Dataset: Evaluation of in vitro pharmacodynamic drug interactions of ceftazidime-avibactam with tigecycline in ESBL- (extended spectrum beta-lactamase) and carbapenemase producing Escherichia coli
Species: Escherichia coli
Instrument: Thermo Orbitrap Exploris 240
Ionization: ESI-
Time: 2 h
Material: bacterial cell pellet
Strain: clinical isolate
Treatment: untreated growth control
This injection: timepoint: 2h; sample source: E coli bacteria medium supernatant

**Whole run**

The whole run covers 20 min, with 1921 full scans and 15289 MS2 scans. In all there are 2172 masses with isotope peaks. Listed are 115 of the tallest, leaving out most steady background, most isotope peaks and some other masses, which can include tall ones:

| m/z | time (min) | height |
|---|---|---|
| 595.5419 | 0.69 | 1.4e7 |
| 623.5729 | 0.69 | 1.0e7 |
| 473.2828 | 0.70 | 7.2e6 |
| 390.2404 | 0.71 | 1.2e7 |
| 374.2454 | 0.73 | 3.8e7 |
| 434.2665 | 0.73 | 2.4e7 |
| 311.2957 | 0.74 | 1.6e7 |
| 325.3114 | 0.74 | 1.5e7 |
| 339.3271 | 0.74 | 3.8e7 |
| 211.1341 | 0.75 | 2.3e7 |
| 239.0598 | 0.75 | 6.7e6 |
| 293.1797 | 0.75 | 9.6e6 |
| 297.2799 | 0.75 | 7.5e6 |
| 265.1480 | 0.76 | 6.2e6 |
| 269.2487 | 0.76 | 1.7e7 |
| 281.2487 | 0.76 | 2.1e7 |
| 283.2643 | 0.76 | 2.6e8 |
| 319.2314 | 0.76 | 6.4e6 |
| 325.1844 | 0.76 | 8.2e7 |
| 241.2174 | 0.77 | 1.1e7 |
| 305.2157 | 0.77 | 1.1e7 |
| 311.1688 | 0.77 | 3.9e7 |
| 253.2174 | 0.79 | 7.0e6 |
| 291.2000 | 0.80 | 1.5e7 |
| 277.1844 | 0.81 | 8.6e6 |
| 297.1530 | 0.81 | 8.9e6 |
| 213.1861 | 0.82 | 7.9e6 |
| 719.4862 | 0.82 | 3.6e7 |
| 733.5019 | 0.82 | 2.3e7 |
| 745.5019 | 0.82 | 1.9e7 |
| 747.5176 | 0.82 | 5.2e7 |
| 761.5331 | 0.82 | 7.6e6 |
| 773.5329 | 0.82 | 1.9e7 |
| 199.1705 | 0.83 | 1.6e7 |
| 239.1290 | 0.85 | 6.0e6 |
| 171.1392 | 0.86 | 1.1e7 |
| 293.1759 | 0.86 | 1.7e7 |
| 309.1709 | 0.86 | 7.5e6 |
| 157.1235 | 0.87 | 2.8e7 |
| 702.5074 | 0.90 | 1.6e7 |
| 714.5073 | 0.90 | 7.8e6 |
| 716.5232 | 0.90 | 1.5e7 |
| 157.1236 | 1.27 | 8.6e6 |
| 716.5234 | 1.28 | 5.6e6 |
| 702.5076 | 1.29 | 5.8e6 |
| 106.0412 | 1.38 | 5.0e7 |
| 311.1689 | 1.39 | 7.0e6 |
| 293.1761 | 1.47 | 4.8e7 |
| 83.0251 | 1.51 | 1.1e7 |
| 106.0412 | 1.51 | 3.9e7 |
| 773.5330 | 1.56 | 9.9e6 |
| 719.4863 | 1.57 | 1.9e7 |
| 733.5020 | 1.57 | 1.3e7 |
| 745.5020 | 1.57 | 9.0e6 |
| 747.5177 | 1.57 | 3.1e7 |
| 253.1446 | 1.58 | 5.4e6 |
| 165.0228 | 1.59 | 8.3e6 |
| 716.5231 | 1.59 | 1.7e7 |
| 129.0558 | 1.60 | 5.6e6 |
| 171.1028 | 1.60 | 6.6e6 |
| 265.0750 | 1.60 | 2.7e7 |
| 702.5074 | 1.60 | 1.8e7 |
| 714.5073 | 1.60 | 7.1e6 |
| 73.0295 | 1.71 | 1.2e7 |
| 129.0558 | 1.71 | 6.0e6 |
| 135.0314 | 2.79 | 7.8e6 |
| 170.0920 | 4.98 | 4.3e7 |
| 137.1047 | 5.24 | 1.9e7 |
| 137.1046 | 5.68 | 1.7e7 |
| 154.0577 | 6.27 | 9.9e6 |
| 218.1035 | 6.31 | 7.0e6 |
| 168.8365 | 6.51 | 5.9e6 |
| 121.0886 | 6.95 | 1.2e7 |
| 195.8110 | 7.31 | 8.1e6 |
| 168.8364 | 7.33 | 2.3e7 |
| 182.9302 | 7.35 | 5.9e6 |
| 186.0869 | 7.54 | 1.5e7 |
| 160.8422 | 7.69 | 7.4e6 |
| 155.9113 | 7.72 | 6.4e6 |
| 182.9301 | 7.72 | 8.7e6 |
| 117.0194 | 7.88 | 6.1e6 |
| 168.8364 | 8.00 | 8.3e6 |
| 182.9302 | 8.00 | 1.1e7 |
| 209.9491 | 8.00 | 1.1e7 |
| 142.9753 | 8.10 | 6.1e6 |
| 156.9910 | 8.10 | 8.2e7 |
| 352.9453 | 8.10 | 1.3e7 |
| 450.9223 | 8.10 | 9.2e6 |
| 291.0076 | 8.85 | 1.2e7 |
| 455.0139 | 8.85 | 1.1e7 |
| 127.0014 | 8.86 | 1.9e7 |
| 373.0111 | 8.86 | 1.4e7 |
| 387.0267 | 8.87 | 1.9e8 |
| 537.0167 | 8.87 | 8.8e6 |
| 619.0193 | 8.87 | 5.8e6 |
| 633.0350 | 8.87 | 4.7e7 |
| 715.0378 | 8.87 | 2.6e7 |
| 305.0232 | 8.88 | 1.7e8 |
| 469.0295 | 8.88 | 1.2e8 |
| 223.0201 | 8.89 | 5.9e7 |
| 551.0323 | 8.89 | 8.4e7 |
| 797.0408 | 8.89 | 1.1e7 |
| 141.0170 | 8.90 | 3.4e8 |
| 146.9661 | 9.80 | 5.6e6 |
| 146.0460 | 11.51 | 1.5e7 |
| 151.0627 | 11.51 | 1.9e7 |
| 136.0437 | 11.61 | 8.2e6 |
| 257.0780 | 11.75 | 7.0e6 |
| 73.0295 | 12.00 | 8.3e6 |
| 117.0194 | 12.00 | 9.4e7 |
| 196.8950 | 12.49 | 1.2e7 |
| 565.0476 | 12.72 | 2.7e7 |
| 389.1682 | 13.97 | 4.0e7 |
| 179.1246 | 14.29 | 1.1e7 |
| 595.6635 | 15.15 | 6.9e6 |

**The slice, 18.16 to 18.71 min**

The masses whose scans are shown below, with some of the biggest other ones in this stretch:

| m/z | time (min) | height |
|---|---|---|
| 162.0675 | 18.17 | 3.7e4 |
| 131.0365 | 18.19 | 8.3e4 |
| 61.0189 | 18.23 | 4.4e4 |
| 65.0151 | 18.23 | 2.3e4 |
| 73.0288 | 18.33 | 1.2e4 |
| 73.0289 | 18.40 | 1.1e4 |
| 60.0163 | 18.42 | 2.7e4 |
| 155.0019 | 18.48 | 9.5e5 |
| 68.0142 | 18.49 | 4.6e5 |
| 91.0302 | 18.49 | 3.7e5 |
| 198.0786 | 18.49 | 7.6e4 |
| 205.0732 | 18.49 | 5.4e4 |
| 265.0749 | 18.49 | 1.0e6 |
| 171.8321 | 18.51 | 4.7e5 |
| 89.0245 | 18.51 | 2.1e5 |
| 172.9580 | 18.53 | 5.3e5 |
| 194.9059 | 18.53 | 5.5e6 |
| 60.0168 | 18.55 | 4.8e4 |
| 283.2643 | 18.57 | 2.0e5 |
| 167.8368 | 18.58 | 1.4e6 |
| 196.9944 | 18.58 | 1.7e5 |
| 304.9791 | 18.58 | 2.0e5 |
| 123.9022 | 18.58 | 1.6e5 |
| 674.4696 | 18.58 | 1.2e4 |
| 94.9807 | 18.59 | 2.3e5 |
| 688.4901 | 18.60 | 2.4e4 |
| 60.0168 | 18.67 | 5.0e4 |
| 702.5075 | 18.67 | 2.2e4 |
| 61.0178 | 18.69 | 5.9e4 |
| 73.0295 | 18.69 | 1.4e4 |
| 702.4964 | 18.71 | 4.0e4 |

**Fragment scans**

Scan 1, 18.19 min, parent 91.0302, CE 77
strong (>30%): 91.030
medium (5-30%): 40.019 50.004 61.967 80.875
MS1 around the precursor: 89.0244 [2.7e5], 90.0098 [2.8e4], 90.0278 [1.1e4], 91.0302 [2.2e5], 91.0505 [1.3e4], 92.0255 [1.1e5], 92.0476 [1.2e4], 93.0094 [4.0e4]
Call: The ion is C5H3N2-.

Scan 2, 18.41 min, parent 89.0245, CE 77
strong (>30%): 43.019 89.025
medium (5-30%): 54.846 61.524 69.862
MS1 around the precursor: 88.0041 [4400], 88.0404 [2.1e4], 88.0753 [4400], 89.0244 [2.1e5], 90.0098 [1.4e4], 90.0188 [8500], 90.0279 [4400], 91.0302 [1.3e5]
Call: The ion is C3H5O3-. This scan alone may not settle the call. Estimated probability 0.98.
Peaks: 89.025 precursor; 43.019 C2H3O- (CH2O2 lost)

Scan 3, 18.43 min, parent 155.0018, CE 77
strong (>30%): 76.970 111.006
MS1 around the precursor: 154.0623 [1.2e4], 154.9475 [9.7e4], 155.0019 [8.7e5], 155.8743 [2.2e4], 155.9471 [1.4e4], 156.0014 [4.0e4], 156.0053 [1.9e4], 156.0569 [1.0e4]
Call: Ion formula probably C3H7O5S-. This scan alone may not settle the call. Estimated probability 0.87.
Peaks: 76.970 CHO2S- (C2H6O3 lost)

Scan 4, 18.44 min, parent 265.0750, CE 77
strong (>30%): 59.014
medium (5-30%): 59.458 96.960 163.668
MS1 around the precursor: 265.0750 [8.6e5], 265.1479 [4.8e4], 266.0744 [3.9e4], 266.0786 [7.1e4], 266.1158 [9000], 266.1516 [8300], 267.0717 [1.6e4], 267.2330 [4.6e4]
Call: The ion is C10H17O6S-. This scan alone may not settle the call. Estimated probability 0.94.
Peaks: 96.960 HO4S-; 59.014 C2H3O2-

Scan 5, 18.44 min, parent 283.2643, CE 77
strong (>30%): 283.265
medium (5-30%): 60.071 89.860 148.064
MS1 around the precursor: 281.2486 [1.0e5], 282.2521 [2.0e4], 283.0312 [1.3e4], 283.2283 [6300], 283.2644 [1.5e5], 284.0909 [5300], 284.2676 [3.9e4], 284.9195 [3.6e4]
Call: The ion is C18H35O2-.

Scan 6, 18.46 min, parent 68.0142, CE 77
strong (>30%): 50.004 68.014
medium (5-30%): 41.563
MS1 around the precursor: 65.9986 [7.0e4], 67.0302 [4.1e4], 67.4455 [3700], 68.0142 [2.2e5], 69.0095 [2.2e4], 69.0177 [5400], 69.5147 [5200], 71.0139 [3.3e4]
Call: C3H2NO-; most likely C3H3NO as [M-H]-. No structure assigned. This scan alone may not settle the call. Estimated probability 0.83.
Peaks: 68.014 precursor; 50.004 C3N- (H2O lost)

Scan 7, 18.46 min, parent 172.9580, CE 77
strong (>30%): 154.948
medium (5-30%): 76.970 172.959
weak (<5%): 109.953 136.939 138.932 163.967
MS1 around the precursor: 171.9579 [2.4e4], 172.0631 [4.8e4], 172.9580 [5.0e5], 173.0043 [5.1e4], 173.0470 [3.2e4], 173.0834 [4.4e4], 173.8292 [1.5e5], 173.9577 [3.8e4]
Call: Ion formula probably C2H5O5S2-. This scan alone may not settle the call. Estimated probability 0.81.
Peaks: 172.959 precursor; 154.948 C2H3O4S2- (H2O lost); 76.970 CHO2S- (CH4O3S lost)

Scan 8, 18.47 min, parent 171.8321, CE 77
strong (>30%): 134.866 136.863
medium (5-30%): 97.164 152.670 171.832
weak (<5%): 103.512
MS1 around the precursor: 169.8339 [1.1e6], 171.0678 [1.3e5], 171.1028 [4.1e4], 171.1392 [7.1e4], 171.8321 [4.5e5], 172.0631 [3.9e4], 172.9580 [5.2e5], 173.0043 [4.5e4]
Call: Likely inorganic or metal-containing ion. This scan alone may not settle the call. Estimated probability 0.78.

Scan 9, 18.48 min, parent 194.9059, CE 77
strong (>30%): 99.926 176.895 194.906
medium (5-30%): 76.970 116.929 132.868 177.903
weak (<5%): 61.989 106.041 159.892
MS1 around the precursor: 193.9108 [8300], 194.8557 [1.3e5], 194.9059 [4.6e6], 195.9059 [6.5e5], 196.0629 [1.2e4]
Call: Likely inorganic or metal-containing ion. Estimated probability 0.80.

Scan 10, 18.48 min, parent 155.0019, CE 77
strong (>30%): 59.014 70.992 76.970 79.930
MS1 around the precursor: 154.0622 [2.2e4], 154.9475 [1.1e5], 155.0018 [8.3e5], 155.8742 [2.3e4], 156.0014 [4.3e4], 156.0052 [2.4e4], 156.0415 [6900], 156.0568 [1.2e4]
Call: Ion formula probably C3H7O5S-. Estimated probability 0.89.
Peaks: 76.970 CHO2S- (C2H6O3 lost); 59.014 C2H3O2- (CH4O3S lost)

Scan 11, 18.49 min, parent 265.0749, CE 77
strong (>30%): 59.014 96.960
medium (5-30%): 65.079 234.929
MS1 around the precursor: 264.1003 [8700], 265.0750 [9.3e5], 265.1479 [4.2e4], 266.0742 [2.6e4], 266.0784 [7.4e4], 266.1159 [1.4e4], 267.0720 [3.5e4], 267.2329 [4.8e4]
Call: Ion formula probably C10H17O6S-. Estimated probability 0.83.
Peaks: 96.960 HO4S-; 59.014 C2H3O2-

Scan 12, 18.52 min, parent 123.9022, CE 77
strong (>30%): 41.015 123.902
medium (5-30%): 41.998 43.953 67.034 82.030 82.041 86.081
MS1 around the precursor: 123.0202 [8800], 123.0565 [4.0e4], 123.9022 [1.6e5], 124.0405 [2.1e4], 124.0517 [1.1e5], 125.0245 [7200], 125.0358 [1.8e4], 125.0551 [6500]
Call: Not annotated.

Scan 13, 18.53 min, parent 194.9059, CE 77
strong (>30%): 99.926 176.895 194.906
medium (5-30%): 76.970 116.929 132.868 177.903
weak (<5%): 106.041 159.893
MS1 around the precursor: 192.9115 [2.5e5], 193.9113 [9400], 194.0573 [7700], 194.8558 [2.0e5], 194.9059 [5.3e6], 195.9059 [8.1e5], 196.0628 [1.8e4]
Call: Likely inorganic or metal-containing ion. Estimated probability 0.80.

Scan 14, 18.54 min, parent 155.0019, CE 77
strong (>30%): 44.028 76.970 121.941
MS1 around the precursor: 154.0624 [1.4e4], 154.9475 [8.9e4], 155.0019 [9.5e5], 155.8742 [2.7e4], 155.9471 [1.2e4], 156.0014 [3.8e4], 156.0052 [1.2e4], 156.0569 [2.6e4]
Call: Ion formula probably C3H7O5S-. Estimated probability 0.74.
Peaks: 76.970 CHO2S- (C2H6O3 lost)
Chance of each structure for C3H8O5S [M-H]-: methyl 2,2-dihydroxyethanesulfonate, COS(=O)(=O)CC(O)O, p=0.12; 2-hydroxypropan-2-yl hydrogen sulfate, CC(C)(O)OS(=O)(=O)O, p=0.03; something else, p=0.85

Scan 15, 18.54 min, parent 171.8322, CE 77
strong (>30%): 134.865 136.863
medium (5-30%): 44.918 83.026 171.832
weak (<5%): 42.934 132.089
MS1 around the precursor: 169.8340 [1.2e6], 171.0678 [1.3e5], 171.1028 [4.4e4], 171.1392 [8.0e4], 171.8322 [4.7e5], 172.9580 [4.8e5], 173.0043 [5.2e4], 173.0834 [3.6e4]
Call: Likely inorganic or metal-containing ion. This scan alone may not settle the call. Estimated probability 0.78.

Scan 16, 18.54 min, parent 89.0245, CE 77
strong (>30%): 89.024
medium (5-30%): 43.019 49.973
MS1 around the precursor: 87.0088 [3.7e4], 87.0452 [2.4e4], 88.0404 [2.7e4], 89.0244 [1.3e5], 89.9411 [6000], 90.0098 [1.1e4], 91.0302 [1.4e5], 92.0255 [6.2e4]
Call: The ion is C3H5O3-. This scan alone may not settle the call. Estimated probability 0.98.
Peaks: 89.024 precursor; 43.019 C2H3O- (CH2O2 lost)

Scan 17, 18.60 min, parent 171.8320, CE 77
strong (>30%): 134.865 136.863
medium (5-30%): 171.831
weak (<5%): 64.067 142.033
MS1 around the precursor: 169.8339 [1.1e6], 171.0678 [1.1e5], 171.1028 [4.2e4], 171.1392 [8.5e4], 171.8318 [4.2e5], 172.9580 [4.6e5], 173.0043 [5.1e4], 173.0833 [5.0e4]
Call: Likely inorganic or metal-containing ion. This scan alone may not settle the call. Estimated probability 0.78.

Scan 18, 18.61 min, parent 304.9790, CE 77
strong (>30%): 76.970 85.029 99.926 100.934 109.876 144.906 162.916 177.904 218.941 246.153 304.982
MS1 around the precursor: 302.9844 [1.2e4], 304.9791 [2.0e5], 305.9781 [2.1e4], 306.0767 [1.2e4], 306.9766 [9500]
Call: Likely inorganic or metal-containing ion. Estimated probability 0.80.

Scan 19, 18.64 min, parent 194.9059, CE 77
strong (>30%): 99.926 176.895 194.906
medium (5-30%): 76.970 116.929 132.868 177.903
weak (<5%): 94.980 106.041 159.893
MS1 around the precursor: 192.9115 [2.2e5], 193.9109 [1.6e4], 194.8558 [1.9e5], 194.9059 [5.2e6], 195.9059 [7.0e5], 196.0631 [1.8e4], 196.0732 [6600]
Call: Likely inorganic or metal-containing ion. Estimated probability 0.80.

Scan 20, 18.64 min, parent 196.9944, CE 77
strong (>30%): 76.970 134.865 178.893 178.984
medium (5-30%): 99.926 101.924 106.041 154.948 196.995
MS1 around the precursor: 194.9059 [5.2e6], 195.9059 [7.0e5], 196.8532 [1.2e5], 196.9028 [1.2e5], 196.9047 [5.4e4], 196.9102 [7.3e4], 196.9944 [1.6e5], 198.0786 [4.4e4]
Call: Likely inorganic or metal-containing ion. Estimated probability 0.80. The spectrum may be mixed.

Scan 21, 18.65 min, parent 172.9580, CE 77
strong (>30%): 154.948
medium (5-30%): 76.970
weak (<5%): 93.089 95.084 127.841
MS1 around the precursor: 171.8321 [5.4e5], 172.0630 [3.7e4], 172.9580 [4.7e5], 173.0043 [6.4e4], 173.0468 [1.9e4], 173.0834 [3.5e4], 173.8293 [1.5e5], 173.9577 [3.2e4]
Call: Ion formula probably C2H5O5S2-. This scan alone may not settle the call. Estimated probability 0.87.
Peaks: 154.948 C2H3O4S2- (H2O lost); 76.970 CHO2S- (CH4O3S lost)

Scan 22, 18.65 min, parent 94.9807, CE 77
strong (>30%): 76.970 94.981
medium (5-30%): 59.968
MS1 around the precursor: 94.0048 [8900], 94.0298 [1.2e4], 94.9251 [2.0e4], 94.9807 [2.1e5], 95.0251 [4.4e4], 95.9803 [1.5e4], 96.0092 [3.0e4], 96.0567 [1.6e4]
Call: The ion is CH3O3S-. This scan alone may not settle the call. Estimated probability 0.93.
Peaks: 94.981 precursor; 76.970 CHO2S- (H2O lost)
Chance of each structure for CH4O3S [M-H]-: Methanesulfonic acid, CS(=O)(=O)O, p=0.26; C=S(=O)(O)O, p=0.03; something else, p=0.71

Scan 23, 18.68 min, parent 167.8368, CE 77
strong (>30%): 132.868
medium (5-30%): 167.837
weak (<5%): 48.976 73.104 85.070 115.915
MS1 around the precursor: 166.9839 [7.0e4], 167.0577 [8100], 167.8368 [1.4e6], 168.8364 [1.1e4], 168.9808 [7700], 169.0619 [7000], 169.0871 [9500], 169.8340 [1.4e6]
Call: Likely inorganic or metal-containing ion. Estimated probability 0.65.

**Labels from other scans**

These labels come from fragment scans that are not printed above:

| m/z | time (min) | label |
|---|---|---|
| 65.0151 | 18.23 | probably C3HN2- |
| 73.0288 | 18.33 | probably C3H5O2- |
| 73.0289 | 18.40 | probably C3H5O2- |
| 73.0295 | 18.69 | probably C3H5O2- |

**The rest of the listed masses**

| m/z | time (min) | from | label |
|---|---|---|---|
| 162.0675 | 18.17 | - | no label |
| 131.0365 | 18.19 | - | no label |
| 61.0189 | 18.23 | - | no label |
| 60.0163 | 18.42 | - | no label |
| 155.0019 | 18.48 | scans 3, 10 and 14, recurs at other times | tentatively C3H7O5S- (perhaps background, or a peak's tail) |
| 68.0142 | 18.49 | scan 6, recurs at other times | probably C3H3NO [M-H]- (perhaps background, or a peak's tail) |
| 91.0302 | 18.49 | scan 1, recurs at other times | probably C5H3N2- (perhaps background, or a peak's tail) |
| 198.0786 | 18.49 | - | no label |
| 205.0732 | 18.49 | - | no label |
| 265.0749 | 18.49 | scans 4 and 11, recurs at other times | probably C10H17O6S- (perhaps background, or a peak's tail) |
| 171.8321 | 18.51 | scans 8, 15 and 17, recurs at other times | probably an inorganic or metal-containing ion (perhaps background, or a peak's tail) |
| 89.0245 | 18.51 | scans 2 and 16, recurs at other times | probably C3H5O3- (perhaps background, or a peak's tail) |
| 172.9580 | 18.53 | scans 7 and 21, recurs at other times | tentatively C2H5O5S2- (perhaps background, or a peak's tail) |
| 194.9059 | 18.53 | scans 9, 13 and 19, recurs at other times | probably an inorganic or metal-containing ion (perhaps background, or a peak's tail) |
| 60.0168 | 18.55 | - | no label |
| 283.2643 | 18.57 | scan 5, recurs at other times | probably C18H35O2- (perhaps background, or a peak's tail) |
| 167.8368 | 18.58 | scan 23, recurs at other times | probably an inorganic or metal-containing ion (perhaps background, or a peak's tail) |
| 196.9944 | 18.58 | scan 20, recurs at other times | probably an inorganic or metal-containing ion (perhaps background, or a peak's tail) |
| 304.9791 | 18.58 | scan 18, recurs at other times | probably an inorganic or metal-containing ion (perhaps background, or a peak's tail) |
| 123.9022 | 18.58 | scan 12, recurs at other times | no label (perhaps background, or a peak's tail) |
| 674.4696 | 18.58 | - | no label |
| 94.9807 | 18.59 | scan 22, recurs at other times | probably CH3O3S- (perhaps background, or a peak's tail) |
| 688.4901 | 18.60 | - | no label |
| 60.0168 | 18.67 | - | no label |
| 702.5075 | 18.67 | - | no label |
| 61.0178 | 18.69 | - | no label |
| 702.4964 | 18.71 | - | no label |